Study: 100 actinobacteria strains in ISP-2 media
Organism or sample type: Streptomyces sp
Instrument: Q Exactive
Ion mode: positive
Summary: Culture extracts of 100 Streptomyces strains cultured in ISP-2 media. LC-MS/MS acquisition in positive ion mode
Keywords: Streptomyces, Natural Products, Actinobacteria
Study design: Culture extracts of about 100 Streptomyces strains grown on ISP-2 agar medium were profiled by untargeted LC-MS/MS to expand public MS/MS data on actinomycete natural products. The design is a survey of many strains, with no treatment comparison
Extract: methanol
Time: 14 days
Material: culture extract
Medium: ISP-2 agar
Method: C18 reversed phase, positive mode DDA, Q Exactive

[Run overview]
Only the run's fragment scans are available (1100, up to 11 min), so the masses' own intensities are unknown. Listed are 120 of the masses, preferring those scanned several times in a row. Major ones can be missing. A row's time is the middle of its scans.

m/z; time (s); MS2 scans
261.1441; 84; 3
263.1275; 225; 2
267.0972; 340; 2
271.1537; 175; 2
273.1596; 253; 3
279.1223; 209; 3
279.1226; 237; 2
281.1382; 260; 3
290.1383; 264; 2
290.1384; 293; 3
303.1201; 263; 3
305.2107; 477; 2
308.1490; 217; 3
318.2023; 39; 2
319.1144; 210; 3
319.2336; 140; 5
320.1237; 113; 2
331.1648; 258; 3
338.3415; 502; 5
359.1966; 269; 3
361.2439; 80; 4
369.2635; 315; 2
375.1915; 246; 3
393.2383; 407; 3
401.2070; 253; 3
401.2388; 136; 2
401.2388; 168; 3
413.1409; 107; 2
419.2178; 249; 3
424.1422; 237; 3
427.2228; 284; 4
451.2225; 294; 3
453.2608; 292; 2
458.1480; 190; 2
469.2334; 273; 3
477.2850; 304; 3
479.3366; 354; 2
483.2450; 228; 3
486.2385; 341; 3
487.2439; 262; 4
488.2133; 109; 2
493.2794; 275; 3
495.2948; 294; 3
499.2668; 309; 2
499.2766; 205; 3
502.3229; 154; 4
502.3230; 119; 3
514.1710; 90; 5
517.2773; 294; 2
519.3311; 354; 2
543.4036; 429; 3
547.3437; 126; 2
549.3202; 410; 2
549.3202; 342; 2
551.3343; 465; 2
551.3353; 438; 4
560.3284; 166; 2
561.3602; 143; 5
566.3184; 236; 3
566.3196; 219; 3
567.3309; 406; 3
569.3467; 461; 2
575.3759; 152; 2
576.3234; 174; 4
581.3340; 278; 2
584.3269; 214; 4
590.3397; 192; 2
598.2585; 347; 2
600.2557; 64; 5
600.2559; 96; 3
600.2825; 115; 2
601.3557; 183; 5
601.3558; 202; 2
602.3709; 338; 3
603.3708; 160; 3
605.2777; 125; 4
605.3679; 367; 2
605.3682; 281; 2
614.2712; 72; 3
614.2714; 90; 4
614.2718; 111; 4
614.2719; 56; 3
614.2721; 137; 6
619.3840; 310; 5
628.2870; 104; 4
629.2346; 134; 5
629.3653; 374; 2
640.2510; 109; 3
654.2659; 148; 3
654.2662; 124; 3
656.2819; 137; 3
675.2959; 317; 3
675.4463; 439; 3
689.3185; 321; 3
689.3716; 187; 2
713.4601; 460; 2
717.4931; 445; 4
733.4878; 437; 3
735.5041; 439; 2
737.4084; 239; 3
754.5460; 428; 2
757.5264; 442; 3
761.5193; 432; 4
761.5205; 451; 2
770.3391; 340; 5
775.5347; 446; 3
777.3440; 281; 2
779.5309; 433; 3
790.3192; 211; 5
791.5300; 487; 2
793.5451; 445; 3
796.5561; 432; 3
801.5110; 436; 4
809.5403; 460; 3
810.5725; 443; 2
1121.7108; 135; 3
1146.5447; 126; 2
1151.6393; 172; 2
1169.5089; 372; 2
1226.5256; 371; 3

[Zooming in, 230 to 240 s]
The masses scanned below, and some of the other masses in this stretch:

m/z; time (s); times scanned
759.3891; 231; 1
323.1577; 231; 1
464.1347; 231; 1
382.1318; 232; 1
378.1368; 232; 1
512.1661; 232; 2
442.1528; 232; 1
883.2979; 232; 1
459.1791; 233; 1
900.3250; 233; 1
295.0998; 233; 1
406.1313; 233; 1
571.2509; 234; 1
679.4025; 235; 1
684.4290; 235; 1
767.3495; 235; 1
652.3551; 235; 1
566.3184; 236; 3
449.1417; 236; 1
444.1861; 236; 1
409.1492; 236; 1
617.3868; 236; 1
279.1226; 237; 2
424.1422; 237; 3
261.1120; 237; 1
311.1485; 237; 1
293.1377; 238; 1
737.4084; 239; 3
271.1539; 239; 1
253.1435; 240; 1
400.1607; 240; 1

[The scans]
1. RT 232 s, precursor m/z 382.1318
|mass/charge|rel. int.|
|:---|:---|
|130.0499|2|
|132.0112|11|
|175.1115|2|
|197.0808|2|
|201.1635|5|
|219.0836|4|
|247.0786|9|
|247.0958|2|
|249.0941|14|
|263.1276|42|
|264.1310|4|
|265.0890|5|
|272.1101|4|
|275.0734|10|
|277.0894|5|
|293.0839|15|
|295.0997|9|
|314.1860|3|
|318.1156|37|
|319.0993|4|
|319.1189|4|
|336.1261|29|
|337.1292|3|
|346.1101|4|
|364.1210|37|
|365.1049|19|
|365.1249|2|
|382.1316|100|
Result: Ion formula C18H24NO6S+; adduct and structure open. Confidence 0.97.
Annotated peaks:
- m/z 382.1316 C18H24NO6S+ (precursor)
- m/z 365.1049 C18H21O6S+ (loss of NH3)
- m/z 364.1210 C18H22NO5S+ (loss of H2O)
- m/z 346.1101 C18H20NO4S+ (loss of 2 H2O)
- m/z 336.1261 C17H22NO4S+ (loss of CH2O2)
- m/z 319.0993 C17H19O4S+ (loss of CH5NO2)
- m/z 318.1156 C17H20NO3S+ (loss of CH2O2 + H2O)
- m/z 295.0997 C15H19O4S+ (loss of C3H5NO2)
- m/z 293.0839 C15H17O4S+ (loss of C3H7NO2)
- m/z 277.0894 C15H17O3S+ (loss of C3H7NO3)
- m/z 275.0734 C15H15O3S+ (loss of C3H9NO3)
- m/z 272.1101 C16H18NOS+ (loss of C2H6O5)
- m/z 265.0890 C14H17O3S+ (loss of C4H7NO3)
- m/z 263.1276 C15H19O4+ (loss of C3H5NO2S)
- m/z 249.0941 C14H17O2S+ (loss of C4H7NO4)
- m/z 247.0958 C14H15O4+ (loss of C4H9NO2S)
- m/z 247.0786 C14H15O2S+ (loss of C4H9NO4)
- m/z 219.0836 C13H15OS+ (loss of C5H9NO5)
- m/z 201.1635 C15H21+ (loss of C3H3NO6S)
- m/z 197.0808 C10H13O4+ (loss of C8H11NO2S)
- m/z 175.1115 C12H15O+
- m/z 132.0112 C4H6NO2S+
- m/z 130.0499 C5H8NO3+

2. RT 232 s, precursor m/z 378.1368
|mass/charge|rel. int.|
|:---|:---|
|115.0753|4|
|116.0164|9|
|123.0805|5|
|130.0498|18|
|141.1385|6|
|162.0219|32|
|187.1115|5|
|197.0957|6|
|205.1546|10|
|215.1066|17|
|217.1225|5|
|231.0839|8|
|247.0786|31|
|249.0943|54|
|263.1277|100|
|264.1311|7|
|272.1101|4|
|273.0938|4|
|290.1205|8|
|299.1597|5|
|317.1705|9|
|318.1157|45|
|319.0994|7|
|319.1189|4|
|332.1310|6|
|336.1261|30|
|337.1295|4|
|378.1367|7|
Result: Ion formula probably C19H24NO5S+. Confidence 0.78.
Annotated peaks:
- m/z 378.1367 C19H24NO5S+ (precursor)
- m/z 336.1261 C17H22NO4S+ (loss of C2H2O)
- m/z 332.1310 C18H22NO3S+ (loss of CH2O2)
- m/z 319.0994 C17H19O4S+ (loss of C2H5NO)
- m/z 318.1157 C17H20NO3S+ (loss of C2H4O2)
- m/z 290.1205 C16H20NO2S+ (loss of C3H4O3)
- m/z 273.0938 C16H17O2S+ (loss of C3H7NO3)
- m/z 272.1101 C16H18NOS+ (loss of C3H6O4)
- m/z 263.1277 C15H19O4+ (loss of C4H5NOS)
- m/z 249.0943 C14H17O2S+ (loss of C5H7NO3)
- m/z 247.0786 C14H15O2S+ (loss of C5H9NO3)
- m/z 231.0839 C14H15OS+ (loss of C5H9NO4)
- m/z 217.1225 C14H17O2+ (loss of C5H7NO3S)
- m/z 215.1066 C14H15O2+ (loss of C5H9NO3S)
- m/z 197.0957 C14H13O+ (loss of C5H11NO4S)
- m/z 187.1115 C13H15O+ (loss of C6H9NO4S)
- m/z 162.0219 C5H8NO3S+
- m/z 130.0498 C5H8NO3+
- m/z 116.0164 C4H6NOS+

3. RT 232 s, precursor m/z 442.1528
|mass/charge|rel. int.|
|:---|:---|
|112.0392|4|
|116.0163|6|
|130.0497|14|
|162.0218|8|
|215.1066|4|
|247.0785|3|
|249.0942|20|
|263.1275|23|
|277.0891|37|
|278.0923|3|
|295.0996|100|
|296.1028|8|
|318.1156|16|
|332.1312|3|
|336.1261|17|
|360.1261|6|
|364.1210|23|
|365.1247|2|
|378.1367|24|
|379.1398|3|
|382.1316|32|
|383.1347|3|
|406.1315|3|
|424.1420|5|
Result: Ion C20H28NO8S+, likely [M+H]+ of C20H27NO8S; structure open. Confidence 0.91.
Annotated peaks:
- m/z 424.1420 C20H26NO7S+ (loss of H2O)
- m/z 382.1316 C18H24NO6S+ (loss of C2H4O2)
- m/z 378.1367 C19H24NO5S+ (loss of CH2O2 + H2O)
- m/z 364.1210 C18H22NO5S+ (loss of C2H6O3)
- m/z 360.1261 C19H22NO4S+
- m/z 336.1261 C17H22NO4S+ (loss of C3H6O4)
- m/z 318.1156 C17H20NO3S+ (loss of C3H8O5)
- m/z 295.0996 C15H19O4S+ (loss of C5H9NO4)
- m/z 277.0891 C15H17O3S+ (loss of C5H11NO5)
- m/z 263.1275 C15H19O4+ (loss of C5H9NO4S)
- m/z 249.0942 C14H17O2S+ (loss of C6H11NO6)
- m/z 215.1066 C14H15O2+
- m/z 162.0218 C5H8NO3S+
- m/z 130.0497 C5H8NO3+
- m/z 116.0163 C4H6NOS+
- m/z 112.0392 C5H6NO2+
Chance of each structure for C20H27NO8S [M+H]+:
- CC(=O)NC(CSCC(=O)C12CC(C)(C)CC1C=C(C(=O)O)C2CC(=O)O)C(=O)O 0.49
- none of these 0.51

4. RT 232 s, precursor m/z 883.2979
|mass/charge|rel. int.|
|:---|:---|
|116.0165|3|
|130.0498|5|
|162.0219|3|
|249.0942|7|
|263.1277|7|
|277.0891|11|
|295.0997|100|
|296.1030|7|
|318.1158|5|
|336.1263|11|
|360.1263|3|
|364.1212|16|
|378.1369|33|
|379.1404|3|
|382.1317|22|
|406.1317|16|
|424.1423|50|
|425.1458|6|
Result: Comes out with scan 3, and together they fit one molecule, C20H27NO8S, as [M+H]+ there and [2M+H]+ here. That would make the ion C40H55N2O16S2+.
Annotated peaks:
- m/z 424.1423 C20H26NO7S+
- m/z 406.1317 C20H24NO6S+
- m/z 382.1317 C18H24NO6S+
- m/z 378.1369 C19H24NO5S+
- m/z 364.1212 C18H22NO5S+
- m/z 336.1263 C17H22NO4S+
- m/z 318.1158 C17H20NO3S+
- m/z 295.0997 C15H19O4S+
- m/z 277.0891 C15H17O3S+
- m/z 263.1277 C15H19O4+
- m/z 249.0942 C14H17O2S+
- m/z 130.0498 C5H8NO3+

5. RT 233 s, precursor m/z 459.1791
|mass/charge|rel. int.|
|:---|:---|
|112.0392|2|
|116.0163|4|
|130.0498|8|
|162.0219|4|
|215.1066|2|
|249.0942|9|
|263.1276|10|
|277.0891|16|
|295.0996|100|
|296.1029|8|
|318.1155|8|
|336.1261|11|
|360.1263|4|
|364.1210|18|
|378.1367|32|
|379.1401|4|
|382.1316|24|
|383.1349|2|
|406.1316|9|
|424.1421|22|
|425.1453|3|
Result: Comes out with scan 3, and the two masses fit one molecule, C20H27NO8S, as [M+H]+ there and [M+NH4]+ here. The ion is then C20H31N2O8S+.
Annotated peaks:
- m/z 424.1421 C20H26NO7S+ (loss of H2O + NH3)
- m/z 406.1316 C20H24NO6S+ (loss of 2 H2O + NH3)
- m/z 382.1316 C18H24NO6S+ (loss of C2H7NO2)
- m/z 378.1367 C19H24NO5S+
- m/z 364.1210 C18H22NO5S+
- m/z 336.1261 C17H22NO4S+ (loss of C3H9NO4)
- m/z 318.1155 C17H20NO3S+
- m/z 295.0996 C15H19O4S+ (loss of C5H12N2O4)
- m/z 277.0891 C15H17O3S+ (loss of C5H14N2O5)
- m/z 263.1276 C15H19O4+ (loss of C5H12N2O4S)
- m/z 249.0942 C14H17O2S+
- m/z 130.0498 C5H8NO3+

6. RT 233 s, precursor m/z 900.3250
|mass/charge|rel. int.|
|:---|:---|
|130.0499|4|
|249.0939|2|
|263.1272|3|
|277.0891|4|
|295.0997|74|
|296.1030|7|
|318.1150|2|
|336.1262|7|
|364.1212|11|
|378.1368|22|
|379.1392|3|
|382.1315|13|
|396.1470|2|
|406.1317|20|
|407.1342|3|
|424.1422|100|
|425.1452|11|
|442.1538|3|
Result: Comes out with scan 3, and the two masses fit one molecule, C20H27NO8S, as [M+H]+ there and [2M+NH4]+ here. So this ion is probably C40H58N3O16S2+.
Annotated peaks:
- m/z 336.1262 C17H22NO4S+
- m/z 295.0997 C15H19O4S+
- m/z 277.0891 C15H17O3S+

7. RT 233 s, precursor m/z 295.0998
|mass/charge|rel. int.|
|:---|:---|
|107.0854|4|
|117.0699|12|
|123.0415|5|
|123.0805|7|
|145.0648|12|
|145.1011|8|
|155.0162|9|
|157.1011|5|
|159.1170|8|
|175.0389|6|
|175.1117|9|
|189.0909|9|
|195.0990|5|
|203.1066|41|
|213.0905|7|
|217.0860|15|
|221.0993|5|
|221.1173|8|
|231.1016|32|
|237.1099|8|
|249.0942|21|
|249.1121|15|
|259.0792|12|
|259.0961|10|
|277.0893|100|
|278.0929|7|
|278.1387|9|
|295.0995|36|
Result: Ion C15H19O4S+, likely [M+H]+ of C15H18O4S; structure open. Confidence 0.85.
Annotated peaks:
- m/z 295.0995 C15H19O4S+ (precursor)
- m/z 277.0893 C15H17O3S+ (loss of H2O)
- m/z 259.0961 C15H15O4+
- m/z 259.0792 C15H15O2S+ (loss of 2 H2O)
- m/z 249.1121 C14H17O4+ (loss of CH2S)
- m/z 249.0942 C14H17O2S+ (loss of CH2O2)
- m/z 231.1016 C14H15O3+ (loss of CH4OS)
- m/z 221.1173 C13H17O3+ (loss of C2H2OS)
- m/z 221.0993 C13H17OS+ (loss of C2H2O3)
- m/z 217.0860 C13H13O3+ (loss of C2H6OS)
- m/z 213.0905 C14H13O2+
- m/z 203.1066 C13H15O2+ (loss of C2H4O2S)
- m/z 189.0909 C12H13O2+ (loss of C3H6O2S)
- m/z 175.1117 C12H15O+ (loss of C3H4O3S)
- m/z 175.0389 C10H7O3+ (loss of C5H12OS)
- m/z 159.1170 C12H15+ (loss of C3H4O4S)
- m/z 157.1011 C12H13+ (loss of C3H6O4S)
- m/z 155.0162 C7H7O2S+ (loss of C8H12O2)
- m/z 145.1011 C11H13+ (loss of C4H6O4S)
- m/z 145.0648 C10H9O+ (loss of C5H10O3S)
- m/z 117.0699 C9H9+ (loss of C6H10O4S)
- m/z 107.0854 C8H11+ (loss of C7H8O4S)
Chance of each structure for C15H18O4S [M+H]+:
- Hirsutenol F, CC1(C)C(=O)C2=C(C1O)C1(C)C3CSC2C1(O)CC3=O 0.19
- CC1(C)C2=CC(=O)OC2(O)CC2C=C(C(=O)S)CCC21 (in silico) 0.07
- none of these 0.74

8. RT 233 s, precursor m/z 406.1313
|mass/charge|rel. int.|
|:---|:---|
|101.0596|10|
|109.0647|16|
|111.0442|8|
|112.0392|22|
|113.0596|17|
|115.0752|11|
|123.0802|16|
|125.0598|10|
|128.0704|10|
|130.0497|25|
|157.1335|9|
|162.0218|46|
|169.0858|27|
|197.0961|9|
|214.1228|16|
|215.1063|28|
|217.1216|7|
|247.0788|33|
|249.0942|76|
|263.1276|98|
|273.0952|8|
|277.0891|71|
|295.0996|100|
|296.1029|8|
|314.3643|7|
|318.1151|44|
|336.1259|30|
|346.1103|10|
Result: Comes out with scan 3, and the two masses fit one molecule, C20H27NO8S, as [M+H]+ there and [M+H-2H2O]+ here. That would make the ion C20H24NO6S+.
Annotated peaks:
- m/z 346.1103 C18H20NO4S+ (loss of C2H4O2)
- m/z 336.1259 C17H22NO4S+ (loss of C3H2O2)
- m/z 318.1151 C17H20NO3S+ (loss of C3H4O3)
- m/z 295.0996 C15H19O4S+ (loss of C5H5NO2)
- m/z 277.0891 C15H17O3S+ (loss of C5H7NO3)
- m/z 273.0952 C16H17O2S+ (loss of C4H7NO4)
- m/z 263.1276 C15H19O4+ (loss of C5H5NO2S)
- m/z 249.0942 C14H17O2S+ (loss of C6H7NO4)
- m/z 247.0788 C14H15O2S+ (loss of C6H9NO4)
- m/z 217.1216 C14H17O2+ (loss of C6H7NO4S)
- m/z 215.1063 C14H15O2+ (loss of C6H9NO4S)
- m/z 214.1228 C14H16NO+ (loss of C6H8O5S)
- m/z 197.0961 C14H13O+
- m/z 169.0858 C9H13O3+
- m/z 162.0218 C5H8NO3S+
- m/z 130.0497 C5H8NO3+
- m/z 128.0704 C6H10NO2+
- m/z 125.0598 C7H9O2+
- m/z 115.0752 C6H11O2+
- m/z 113.0596 C6H9O2+
- m/z 112.0392 C5H6NO2+
- m/z 111.0442 C6H7O2+
- m/z 109.0647 C7H9O+
- m/z 101.0596 C5H9O2+

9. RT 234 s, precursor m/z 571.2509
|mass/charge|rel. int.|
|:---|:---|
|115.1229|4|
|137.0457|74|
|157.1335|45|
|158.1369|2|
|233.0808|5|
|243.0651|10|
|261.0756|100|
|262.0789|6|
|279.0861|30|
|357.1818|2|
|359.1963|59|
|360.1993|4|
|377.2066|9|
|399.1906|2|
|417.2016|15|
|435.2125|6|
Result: Low-mass fragments fit 157.1335 C8H17N2O+, 137.0457 C5H5N4O+. Candidate ion formulas, none certain: C27H35N6O8+, score 0.12. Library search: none.

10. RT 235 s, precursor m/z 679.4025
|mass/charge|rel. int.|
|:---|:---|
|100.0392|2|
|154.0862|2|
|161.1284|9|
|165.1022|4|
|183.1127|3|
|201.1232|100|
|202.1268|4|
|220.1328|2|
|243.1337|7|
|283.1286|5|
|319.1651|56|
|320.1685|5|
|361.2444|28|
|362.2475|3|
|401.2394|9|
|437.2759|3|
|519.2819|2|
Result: Ion C33H55N6O9+, likely [M+H]+ of C33H54N6O9; structure open. Confidence 0.95.
Annotated peaks:
- m/z 401.2394 C18H33N4O6+
- m/z 361.2444 C16H33N4O5+
- m/z 283.1286 C13H19N2O5+
- m/z 243.1337 C11H19N2O4+
- m/z 201.1232 C9H17N2O3+
- m/z 161.1284 C7H17N2O2+
Chance of each structure for C33H54N6O9 [M+H]+:
- CC(=O)N(O)CCCCCNC(=O)CCC(=O)N(O)CCCCCNC(=O)CCC(=O)N(O)CCCCCNC(=O)Cc1ccccc1 0.23
- CC(=O)NCCCCCN(O)C(=O)CCC(=O)NCCCCCN(O)C(=O)CCC(=O)NCCCCCN(O)C(=O)Cc1ccccc1 (in silico) 0.03
- none of these 0.74

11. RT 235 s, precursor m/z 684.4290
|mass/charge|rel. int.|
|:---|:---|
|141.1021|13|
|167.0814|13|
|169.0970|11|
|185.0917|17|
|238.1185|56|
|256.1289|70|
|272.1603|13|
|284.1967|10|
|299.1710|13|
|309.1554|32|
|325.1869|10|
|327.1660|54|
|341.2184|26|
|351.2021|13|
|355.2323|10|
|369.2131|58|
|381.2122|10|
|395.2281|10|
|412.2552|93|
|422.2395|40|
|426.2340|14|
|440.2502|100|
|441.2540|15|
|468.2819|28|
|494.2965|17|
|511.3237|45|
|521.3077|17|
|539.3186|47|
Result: Low-mass fragments fit 169.0970 C8H13N2O2+, 167.0814 C8H11N2O2+, 141.1021 C7H13N2O+. No confident formula. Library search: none.

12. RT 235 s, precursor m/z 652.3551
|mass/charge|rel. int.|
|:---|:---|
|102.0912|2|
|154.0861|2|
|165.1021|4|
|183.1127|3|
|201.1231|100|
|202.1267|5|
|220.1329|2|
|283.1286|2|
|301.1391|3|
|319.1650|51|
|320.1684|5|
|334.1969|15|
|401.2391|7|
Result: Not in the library, but it fragments like MFO-1 (CC(=O)N(O)CCCCCN=C(O)CCC(=O)N(O)CCCCCN=C(O)CCC(=O)N(O)CCCCC(=O)O) offset by +76.0313 = +C6H4. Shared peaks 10, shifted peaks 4. Ion C31H50N5O10+, neutral C31H49N5O10. The formula is firmer than the structure.
Annotated peaks:
- m/z 334.1969 C14H28N3O6+
- m/z 319.1650 C17H23N2O4+
- m/z 301.1391 C13H21N2O6+
- m/z 283.1286 C13H19N2O5+
- m/z 220.1329 C13H18NO2+
- m/z 201.1231 C9H17N2O3+
- m/z 183.1127 C9H15N2O2+
- m/z 165.1021 C9H13N2O+
- m/z 154.0861 C8H12NO2+
- m/z 102.0912 C5H12NO+

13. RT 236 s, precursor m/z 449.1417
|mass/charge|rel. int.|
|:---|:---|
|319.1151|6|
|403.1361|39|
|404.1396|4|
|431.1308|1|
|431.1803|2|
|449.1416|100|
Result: Ion formula probably C20H26NaO10+. Confidence 0.69.
Annotated peaks:
- m/z 449.1416 C20H26NaO10+ (precursor)
- m/z 403.1361 C19H24NaO8+ (loss of CH2O2)
- m/z 319.1151 C15H20NaO6+ (loss of C5H6O4)

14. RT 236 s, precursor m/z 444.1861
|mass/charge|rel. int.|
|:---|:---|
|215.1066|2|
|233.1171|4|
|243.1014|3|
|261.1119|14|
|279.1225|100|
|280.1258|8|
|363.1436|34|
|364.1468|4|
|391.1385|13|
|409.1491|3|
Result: Ion C20H30NO10+, likely [M+NH4]+ of C20H26O10; structure open. Confidence 0.98.
Annotated peaks:
- m/z 391.1385 C20H23O8+ (loss of 2 H2O + NH3)
- m/z 363.1436 C19H23O7+
- m/z 279.1225 C15H19O5+ (loss of C5H11NO5)
- m/z 261.1119 C15H17O4+ (loss of C5H13NO6)

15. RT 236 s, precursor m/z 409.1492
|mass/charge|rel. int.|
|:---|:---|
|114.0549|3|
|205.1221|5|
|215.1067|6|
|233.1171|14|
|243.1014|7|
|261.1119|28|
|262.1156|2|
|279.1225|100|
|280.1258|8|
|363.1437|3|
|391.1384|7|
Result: Comes out with scan 14, and together they fit one molecule, C20H26O10, as [M+NH4]+ there and [M+H-H2O]+ here. The ion is then C20H25O9+.
Annotated peaks:
- m/z 391.1384 C20H23O8+ (loss of H2O)
- m/z 279.1225 C15H19O5+ (loss of C5H6O4)
- m/z 261.1119 C15H17O4+ (loss of C5H8O5)
- m/z 243.1014 C15H15O3+ (loss of C5H10O6)
- m/z 233.1171 C14H17O3+ (loss of C6H8O6)
- m/z 215.1067 C14H15O2+ (loss of C6H10O7)
- m/z 205.1221 C13H17O2+

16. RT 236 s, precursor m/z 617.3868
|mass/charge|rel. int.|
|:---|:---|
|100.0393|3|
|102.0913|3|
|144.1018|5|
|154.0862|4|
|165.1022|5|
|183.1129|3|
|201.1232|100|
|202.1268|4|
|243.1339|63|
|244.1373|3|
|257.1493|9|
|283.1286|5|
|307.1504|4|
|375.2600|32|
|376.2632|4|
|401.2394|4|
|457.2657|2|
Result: Tentatively CCC(=O)NCCCCCN(O)C(=O)CCC(=O)NCCCCCN(O)C(=O)CCC(=O)NCCCCCN(O)C(C)=O or a related isomer (C28H52N6O9, [M+H]+). Confidence 0.52.
Annotated peaks:
- m/z 401.2394 C18H33N4O6+
- m/z 375.2600 C17H35N4O5+
- m/z 283.1286 C13H19N2O5+
- m/z 257.1493 C12H21N2O4+
- m/z 243.1339 C11H19N2O4+
- m/z 201.1232 C9H17N2O3+
- m/z 165.1022 C9H13N2O+
- m/z 144.1018 C7H14NO2+
Chance of each structure for C28H52N6O9 [M+H]+:
- CCC(=O)NCCCCCN(O)C(=O)CCC(=O)NCCCCCN(O)C(=O)CCC(=O)NCCCCCN(O)C(C)=O 0.31
- none of these 0.69

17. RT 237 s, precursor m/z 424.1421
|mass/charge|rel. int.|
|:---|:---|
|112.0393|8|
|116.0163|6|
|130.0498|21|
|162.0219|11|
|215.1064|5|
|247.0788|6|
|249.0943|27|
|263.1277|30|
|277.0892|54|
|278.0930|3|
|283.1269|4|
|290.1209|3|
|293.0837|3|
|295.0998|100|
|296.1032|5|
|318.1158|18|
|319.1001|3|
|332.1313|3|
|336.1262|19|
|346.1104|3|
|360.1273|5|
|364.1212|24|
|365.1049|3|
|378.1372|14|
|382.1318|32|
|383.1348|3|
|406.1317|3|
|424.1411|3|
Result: Appears at about the same time as scan 3, and together they fit one molecule, C20H27NO8S, as [M+H]+ there and [M+H-H2O]+ here. That would make the ion C20H26NO7S+.
Annotated peaks:
- m/z 424.1411 C20H26NO7S+ (precursor)
- m/z 382.1318 C18H24NO6S+ (loss of C2H2O)
- m/z 378.1372 C19H24NO5S+ (loss of CH2O2)
- m/z 364.1212 C18H22NO5S+ (loss of C2H4O2)
- m/z 360.1273 C19H22NO4S+ (loss of CH2O2 + H2O)
- m/z 336.1262 C17H22NO4S+ (loss of C3H4O3)
- m/z 318.1158 C17H20NO3S+ (loss of C3H6O4)
- m/z 295.0998 C15H19O4S+ (loss of C5H7NO3)
- m/z 277.0892 C15H17O3S+ (loss of C5H9NO4)
- m/z 263.1277 C15H19O4+ (loss of C5H7NO3S)
- m/z 249.0943 C14H17O2S+ (loss of C6H9NO5)
- m/z 247.0788 C14H15O2S+ (loss of C6H11NO5)
- m/z 215.1064 C14H15O2+
- m/z 162.0219 C5H8NO3S+
- m/z 130.0498 C5H8NO3+
- m/z 116.0163 C4H6NOS+
- m/z 112.0393 C5H6NO2+

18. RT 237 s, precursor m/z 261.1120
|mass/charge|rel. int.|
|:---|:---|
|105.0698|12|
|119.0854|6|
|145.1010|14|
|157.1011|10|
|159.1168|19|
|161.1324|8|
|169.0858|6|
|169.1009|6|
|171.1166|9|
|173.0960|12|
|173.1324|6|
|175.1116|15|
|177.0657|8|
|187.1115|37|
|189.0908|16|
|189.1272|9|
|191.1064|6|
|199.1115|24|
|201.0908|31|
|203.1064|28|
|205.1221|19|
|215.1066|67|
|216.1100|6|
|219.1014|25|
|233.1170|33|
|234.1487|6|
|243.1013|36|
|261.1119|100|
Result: Ion formula C15H17O4+; adduct and structure open. Confidence 1.00.
Annotated peaks:
- m/z 261.1119 C15H17O4+ (precursor)
- m/z 243.1013 C15H15O3+ (loss of H2O)
- m/z 233.1170 C14H17O3+ (loss of CO)
- m/z 219.1014 C13H15O3+ (loss of C2H2O)
- m/z 215.1066 C14H15O2+ (loss of CH2O2)
- m/z 205.1221 C13H17O2+ (loss of C2O2)
- m/z 203.1064 C13H15O2+ (loss of C2H2O2)
- m/z 201.0908 C13H13O2+ (loss of C2H4O2)
- m/z 199.1115 C14H15O+ (loss of CH2O3)
- m/z 191.1064 C12H15O2+ (loss of C3H2O2)
- m/z 189.1272 C13H17O+ (loss of C2O3)
- m/z 189.0908 C12H13O2+ (loss of C3H4O2)
- m/z 187.1115 C13H15O+ (loss of C2H2O3)
- m/z 175.1116 C12H15O+ (loss of C3H2O3)
- m/z 173.1324 C13H17+ (loss of C2O4)
- m/z 173.0960 C12H13O+ (loss of C3H4O3)
- m/z 171.1166 C13H15+ (loss of C2H2O4)
- m/z 169.1009 C13H13+ (loss of C2H4O4)
- m/z 169.0858 C9H13O3+ (loss of C6H4O)
- m/z 161.1324 C12H17+ (loss of C3O4)
- m/z 159.1168 C12H15+ (loss of C3H2O4)
- m/z 157.1011 C12H13+ (loss of C3H4O4)
- m/z 145.1010 C11H13+ (loss of C4H4O4)
- m/z 119.0854 C9H11+ (loss of C6H6O4)
- m/z 105.0698 C8H9+ (loss of C7H8O4)

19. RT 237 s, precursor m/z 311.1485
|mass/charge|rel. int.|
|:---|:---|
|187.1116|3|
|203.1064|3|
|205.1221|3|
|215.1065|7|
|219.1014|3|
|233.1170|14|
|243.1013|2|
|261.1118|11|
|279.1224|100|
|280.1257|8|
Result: Ion C16H23O6+, likely [M+H]+ of C16H22O6; structure open. Confidence 0.99.
Annotated peaks:
- m/z 279.1224 C15H19O5+ (loss of CH4O)
- m/z 261.1118 C15H17O4+
- m/z 233.1170 C14H17O3+ (loss of C2H6O3)
- m/z 215.1065 C14H15O2+
Chance of each structure for C16H22O6 [M+H]+:
- COC(=O)CC1C(C(=O)O)=CC2CC(C)(C)CC21C(=O)CO 0.19
- none of these 0.81

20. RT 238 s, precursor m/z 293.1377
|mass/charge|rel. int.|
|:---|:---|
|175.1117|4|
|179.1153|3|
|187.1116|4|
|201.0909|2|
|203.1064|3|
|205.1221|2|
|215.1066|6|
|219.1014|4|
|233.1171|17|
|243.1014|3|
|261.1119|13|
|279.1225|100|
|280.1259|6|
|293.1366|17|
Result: Ion C16H21O5+, likely [M+H]+ of C16H20O5; structure open. Confidence 0.91.
Annotated peaks:
- m/z 293.1366 C16H21O5+ (precursor)
- m/z 279.1225 C15H19O5+ (loss of CH2)
- m/z 261.1119 C15H17O4+ (loss of CH4O)
- m/z 233.1171 C14H17O3+ (loss of C2H4O2)
- m/z 215.1066 C14H15O2+ (loss of C2H6O3)
- m/z 187.1116 C13H15O+ (loss of C3H6O4)

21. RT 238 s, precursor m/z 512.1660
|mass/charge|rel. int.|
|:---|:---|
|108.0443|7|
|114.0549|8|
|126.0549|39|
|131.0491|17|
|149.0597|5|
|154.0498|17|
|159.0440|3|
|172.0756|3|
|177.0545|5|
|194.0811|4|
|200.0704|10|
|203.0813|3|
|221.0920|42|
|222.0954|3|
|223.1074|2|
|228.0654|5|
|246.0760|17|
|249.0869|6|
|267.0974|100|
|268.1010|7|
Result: Low-mass fragments fit 154.0498 C7H8NO3+, 126.0549 C6H8NO2+, 114.0549 C5H8NO2+, 108.0443 C6H6NO+. Candidate ion formulas, none certain: C26H30N3O4S2+, score 0.14; C25H26N3O9+, score 0.14. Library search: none.

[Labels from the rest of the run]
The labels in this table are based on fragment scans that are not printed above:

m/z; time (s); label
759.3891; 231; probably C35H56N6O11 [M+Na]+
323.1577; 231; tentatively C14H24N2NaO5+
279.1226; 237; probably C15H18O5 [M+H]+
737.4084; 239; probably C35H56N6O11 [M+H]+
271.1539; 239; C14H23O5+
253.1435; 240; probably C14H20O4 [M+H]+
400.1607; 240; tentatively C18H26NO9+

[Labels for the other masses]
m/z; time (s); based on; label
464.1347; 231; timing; probably [M+Na]+ of the molecule that gives 442.1528 (C20H27NO8S)
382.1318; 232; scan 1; C18H24NO6S+
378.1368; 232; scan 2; tentatively C19H24NO5S+
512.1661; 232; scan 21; unlabelled
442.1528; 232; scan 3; probably C20H27NO8S [M+H]+
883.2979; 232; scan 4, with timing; probably [2M+H]+ of the molecule that gives 442.1528 (C20H27NO8S)
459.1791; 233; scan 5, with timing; probably [M+NH4]+ of the molecule that gives 442.1528 (C20H27NO8S)
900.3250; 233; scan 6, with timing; probably [2M+NH4]+ of the molecule that gives 442.1528 (C20H27NO8S)
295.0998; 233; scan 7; probably C15H18O4S [M+H]+
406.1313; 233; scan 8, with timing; probably [M+H-2H2O]+ of the molecule that gives 442.1528 (C20H27NO8S)
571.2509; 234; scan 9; unlabelled
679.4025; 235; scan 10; probably C33H54N6O9 [M+H]+
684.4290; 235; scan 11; unlabelled
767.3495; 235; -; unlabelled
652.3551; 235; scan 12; C31H50N5O10+
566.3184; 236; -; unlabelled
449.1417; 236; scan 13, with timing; probably [M+Na]+ of the molecule that gives 444.1861 (C20H26O10)
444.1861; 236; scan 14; probably C20H26O10 [M+NH4]+
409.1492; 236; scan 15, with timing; probably [M+H-H2O]+ of the molecule that gives 444.1861 (C20H26O10)
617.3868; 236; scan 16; tentatively CCC(=O)NCCCCCN(O)C(=O)CCC(=O)NCCCCCN(O)C(=O)CCC(=O)NCCCCCN(O)C(C)=O or an isomer, C28H52N6O9 [M+H]+
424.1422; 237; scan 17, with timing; probably [M+H-H2O]+ of the molecule that gives 442.1528 (C20H27NO8S)
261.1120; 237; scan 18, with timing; probably [M+H-H2O]+ of the molecule that gives 279.1226 (C15H18O5)
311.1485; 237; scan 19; probably C16H22O6 [M+H]+
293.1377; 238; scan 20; probably C16H20O5 [M+H]+

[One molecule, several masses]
- At 232 s, 7 masses probably come from one molecule, C20H27NO8S: 442.1528 [M+H]+, 464.1347 [M+Na]+, 459.1791 [M+NH4]+, 424.1422 [M+H-H2O]+, 406.1313 [M+H-2H2O]+, 883.2979 [2M+H]+ and 900.3250 [2M+NH4]+.
- At 236 s, 3 masses probably come from one molecule, C20H26O10: 444.1861 [M+NH4]+, 449.1417 [M+Na]+ and 409.1492 [M+H-H2O]+.
- At 237 s, 2 masses probably come from one molecule, C15H18O5: 279.1226 [M+H]+ and 261.1120 [M+H-H2O]+.